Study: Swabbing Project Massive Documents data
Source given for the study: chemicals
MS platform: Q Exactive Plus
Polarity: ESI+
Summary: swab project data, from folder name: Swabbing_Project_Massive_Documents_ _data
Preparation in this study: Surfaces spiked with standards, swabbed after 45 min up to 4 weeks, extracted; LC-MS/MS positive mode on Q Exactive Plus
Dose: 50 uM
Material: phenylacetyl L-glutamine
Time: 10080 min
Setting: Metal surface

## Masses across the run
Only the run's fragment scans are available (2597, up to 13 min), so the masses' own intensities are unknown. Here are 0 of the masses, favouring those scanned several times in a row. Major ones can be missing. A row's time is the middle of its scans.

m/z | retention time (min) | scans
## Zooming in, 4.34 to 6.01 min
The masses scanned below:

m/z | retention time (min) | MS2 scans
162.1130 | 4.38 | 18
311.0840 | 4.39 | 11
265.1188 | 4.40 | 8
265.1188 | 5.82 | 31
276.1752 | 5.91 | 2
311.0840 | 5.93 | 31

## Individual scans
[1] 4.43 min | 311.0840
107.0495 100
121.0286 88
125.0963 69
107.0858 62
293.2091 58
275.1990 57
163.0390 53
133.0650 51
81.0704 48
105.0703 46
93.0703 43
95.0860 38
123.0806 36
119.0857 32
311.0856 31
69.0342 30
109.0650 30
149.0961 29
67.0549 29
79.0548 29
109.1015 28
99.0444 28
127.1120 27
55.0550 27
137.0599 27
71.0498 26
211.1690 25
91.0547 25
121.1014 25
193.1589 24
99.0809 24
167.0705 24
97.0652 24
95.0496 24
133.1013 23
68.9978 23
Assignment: Ion formula probably C12H15N4O4S+. This scan alone may not settle the call.
Structure candidates for C12H14N4O4S [M+H]+, most likely first: Sulfadimethoxine, COc1cc(NS(=O)(=O)c2ccc(N)cc2)nc(OC)n1 17%; Sulfadoxine, COc1ncnc(NS(=O)(=O)c2ccc(N)cc2)c1OC 5%; other 78%

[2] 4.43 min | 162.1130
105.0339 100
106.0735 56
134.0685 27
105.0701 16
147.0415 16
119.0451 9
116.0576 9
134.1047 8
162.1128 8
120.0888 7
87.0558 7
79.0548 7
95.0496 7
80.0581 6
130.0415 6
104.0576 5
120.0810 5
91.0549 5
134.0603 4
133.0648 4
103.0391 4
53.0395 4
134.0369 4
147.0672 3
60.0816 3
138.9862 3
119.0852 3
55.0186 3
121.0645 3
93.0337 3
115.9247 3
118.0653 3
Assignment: Composition C7H16NO3+; not identified further. This scan alone may not settle the call. Much of the strong signal is not assigned to this ion.

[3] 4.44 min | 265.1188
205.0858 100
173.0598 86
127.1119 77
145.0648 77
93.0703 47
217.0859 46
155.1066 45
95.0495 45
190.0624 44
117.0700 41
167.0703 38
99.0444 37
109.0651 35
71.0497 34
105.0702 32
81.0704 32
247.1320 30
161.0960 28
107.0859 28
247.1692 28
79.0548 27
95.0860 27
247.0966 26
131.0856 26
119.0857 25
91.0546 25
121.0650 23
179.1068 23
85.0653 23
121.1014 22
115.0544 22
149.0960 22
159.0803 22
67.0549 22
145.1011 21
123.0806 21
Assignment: Ion formula probably C13H17N2O4+. This scan alone may not settle the call.

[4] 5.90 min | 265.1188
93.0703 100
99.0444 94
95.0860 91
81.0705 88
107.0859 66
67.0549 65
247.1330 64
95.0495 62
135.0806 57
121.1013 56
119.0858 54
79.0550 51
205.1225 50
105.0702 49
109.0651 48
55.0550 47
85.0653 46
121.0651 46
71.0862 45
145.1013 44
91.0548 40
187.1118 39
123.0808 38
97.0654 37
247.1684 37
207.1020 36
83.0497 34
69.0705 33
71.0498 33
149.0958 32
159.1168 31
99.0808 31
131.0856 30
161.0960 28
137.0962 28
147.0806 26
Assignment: Ion formula probably C13H17N2O4+. This scan alone may not settle the call.
Structure candidates for C13H16N2O4 [M+H]+, most likely first: Phenylacetylglutamine, NC(=O)CCC(NC(=O)Cc1ccccc1)C(=O)O 18%; other 82%

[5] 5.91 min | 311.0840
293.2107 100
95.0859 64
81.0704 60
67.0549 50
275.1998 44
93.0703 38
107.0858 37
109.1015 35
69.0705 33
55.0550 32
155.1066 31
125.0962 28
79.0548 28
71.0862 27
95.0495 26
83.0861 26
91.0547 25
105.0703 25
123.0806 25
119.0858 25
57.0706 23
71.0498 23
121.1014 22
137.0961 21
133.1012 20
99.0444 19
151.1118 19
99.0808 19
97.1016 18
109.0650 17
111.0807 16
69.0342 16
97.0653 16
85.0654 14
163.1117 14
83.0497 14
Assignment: Fragments with one fitting formula: 107.0858 C8H11+, 95.0859 C7H11+, 93.0703 C7H9+, 81.0704 C6H9+, 67.0549 C5H7+. Formula: undetermined. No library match.

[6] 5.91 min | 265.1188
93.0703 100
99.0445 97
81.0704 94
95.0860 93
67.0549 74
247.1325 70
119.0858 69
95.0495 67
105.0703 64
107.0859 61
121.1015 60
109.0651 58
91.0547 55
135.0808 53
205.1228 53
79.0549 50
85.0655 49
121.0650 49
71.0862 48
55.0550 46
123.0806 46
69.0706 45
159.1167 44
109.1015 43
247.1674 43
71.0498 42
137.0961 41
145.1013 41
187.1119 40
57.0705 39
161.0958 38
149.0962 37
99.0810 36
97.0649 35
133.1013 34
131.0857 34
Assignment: Ion formula probably C13H17N2O4+. This scan alone may not settle the call.
Structure candidates for C13H16N2O4 [M+H]+, most likely first: Phenylacetylglutamine, NC(=O)CCC(NC(=O)Cc1ccccc1)C(=O)O 18%; other 82%

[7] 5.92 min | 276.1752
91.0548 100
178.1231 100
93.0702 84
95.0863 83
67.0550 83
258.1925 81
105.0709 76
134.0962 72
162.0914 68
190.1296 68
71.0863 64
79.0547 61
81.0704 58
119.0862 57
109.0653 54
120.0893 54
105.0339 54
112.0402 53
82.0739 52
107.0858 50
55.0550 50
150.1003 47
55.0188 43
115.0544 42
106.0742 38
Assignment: Composition C20H22N+; not identified further. This scan alone may not settle the call.

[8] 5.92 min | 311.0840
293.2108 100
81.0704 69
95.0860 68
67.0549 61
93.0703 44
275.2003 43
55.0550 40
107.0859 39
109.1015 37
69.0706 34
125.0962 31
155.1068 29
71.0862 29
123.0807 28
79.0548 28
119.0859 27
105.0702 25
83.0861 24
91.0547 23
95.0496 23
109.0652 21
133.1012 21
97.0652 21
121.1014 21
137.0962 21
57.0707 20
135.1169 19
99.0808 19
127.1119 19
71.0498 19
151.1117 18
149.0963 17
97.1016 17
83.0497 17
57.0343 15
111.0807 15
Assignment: Fragments with one fitting formula: 95.0860 C7H11+, 93.0703 C7H9+, 81.0704 C6H9+, 67.0549 C5H7+, 55.0550 C4H7+. Formula: undetermined. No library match.

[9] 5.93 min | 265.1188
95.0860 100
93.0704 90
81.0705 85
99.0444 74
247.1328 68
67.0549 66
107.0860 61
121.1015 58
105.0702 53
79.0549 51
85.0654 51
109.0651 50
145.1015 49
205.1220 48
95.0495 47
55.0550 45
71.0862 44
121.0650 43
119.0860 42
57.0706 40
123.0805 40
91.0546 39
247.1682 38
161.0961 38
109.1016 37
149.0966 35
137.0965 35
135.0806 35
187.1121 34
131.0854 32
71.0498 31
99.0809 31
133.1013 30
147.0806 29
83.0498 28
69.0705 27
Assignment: Ion formula probably C13H17N2O4+. This scan alone may not settle the call.
Structure candidates for C13H16N2O4 [M+H]+, most likely first: Phenylacetylglutamine, NC(=O)CCC(NC(=O)Cc1ccccc1)C(=O)O 18%; other 82%

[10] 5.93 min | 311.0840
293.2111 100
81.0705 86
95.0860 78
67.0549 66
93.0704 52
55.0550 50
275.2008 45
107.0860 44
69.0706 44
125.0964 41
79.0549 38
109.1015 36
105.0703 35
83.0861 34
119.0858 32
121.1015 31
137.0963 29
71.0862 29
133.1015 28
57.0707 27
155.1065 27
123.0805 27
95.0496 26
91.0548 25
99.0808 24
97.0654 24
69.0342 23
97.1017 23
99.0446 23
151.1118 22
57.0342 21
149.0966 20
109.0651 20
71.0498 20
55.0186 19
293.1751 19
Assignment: Fragments with one fitting formula: 95.0860 C7H11+, 93.0704 C7H9+, 81.0705 C6H9+, 67.0549 C5H7+, 55.0550 C4H7+. Formula: undetermined. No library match.

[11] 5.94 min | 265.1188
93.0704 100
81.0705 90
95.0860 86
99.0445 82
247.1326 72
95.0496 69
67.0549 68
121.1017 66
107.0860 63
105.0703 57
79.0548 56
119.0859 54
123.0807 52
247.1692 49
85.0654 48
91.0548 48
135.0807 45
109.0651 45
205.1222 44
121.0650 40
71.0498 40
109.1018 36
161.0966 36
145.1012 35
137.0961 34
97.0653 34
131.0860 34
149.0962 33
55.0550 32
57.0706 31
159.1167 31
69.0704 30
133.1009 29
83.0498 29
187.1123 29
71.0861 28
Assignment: Ion formula probably C13H17N2O4+. This scan alone may not settle the call.
Structure candidates for C13H16N2O4 [M+H]+, most likely first: Phenylacetylglutamine, NC(=O)CCC(NC(=O)Cc1ccccc1)C(=O)O 18%; other 82%

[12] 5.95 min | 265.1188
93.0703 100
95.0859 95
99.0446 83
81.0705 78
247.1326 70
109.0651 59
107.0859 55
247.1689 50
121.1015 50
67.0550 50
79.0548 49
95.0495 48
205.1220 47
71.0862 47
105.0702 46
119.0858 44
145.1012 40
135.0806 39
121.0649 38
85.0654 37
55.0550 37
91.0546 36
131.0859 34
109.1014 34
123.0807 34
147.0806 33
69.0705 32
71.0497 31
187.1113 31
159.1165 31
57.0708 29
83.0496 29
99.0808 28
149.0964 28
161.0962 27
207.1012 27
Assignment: Ion formula probably C13H17N2O4+. This scan alone may not settle the call.
Structure candidates for C13H16N2O4 [M+H]+, most likely first: Phenylacetylglutamine, NC(=O)CCC(NC(=O)Cc1ccccc1)C(=O)O 18%; other 82%

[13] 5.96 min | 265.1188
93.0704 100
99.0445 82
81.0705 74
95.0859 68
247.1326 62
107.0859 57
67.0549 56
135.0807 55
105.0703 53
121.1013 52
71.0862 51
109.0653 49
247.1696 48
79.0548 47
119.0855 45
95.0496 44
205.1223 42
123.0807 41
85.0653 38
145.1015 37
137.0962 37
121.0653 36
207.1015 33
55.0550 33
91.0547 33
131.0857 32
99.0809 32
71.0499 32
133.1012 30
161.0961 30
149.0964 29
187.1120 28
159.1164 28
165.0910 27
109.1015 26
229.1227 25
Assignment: Ion formula probably C13H17N2O4+. This scan alone may not settle the call.
Structure candidates for C13H16N2O4 [M+H]+, most likely first: Phenylacetylglutamine, NC(=O)CCC(NC(=O)Cc1ccccc1)C(=O)O 18%; other 82%

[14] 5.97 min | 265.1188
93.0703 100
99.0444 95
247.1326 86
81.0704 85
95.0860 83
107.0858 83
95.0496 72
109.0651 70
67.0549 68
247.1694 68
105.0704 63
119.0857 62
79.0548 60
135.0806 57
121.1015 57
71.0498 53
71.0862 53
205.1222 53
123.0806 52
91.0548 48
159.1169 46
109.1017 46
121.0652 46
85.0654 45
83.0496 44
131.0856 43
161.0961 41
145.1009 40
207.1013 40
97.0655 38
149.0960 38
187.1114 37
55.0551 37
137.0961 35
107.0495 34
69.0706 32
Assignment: Ion formula probably C13H17N2O4+. This scan alone may not settle the call.
Structure candidates for C13H16N2O4 [M+H]+, most likely first: Phenylacetylglutamine, NC(=O)CCC(NC(=O)Cc1ccccc1)C(=O)O 18%; other 82%

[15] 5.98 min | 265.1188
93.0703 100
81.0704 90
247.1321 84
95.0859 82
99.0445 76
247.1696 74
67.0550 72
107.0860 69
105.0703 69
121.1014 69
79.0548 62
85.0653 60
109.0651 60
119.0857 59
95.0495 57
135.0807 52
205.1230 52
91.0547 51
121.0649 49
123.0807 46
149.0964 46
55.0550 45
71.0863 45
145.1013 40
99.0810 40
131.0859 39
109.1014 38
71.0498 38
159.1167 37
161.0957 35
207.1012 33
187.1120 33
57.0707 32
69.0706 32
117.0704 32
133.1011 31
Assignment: Ion formula probably C13H17N2O4+. This scan alone may not settle the call.
Structure candidates for C13H16N2O4 [M+H]+, most likely first: Phenylacetylglutamine, NC(=O)CCC(NC(=O)Cc1ccccc1)C(=O)O 18%; other 82%

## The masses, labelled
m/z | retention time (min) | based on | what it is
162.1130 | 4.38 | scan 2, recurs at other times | probably C7H16NO3+ (the spectrum may be mixed) (perhaps background, or a peak's tail)
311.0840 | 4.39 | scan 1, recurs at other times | tentatively C12H15N4O4S+ (perhaps background, or a peak's tail)
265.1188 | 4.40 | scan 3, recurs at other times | tentatively C13H17N2O4+ (perhaps background, or a peak's tail)
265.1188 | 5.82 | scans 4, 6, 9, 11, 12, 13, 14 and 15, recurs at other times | tentatively C13H17N2O4+ (perhaps background, or a peak's tail)
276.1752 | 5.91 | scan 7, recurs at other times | probably C20H22N+ (perhaps background, or a peak's tail)
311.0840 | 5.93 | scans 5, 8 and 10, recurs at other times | unlabelled (perhaps background, or a peak's tail)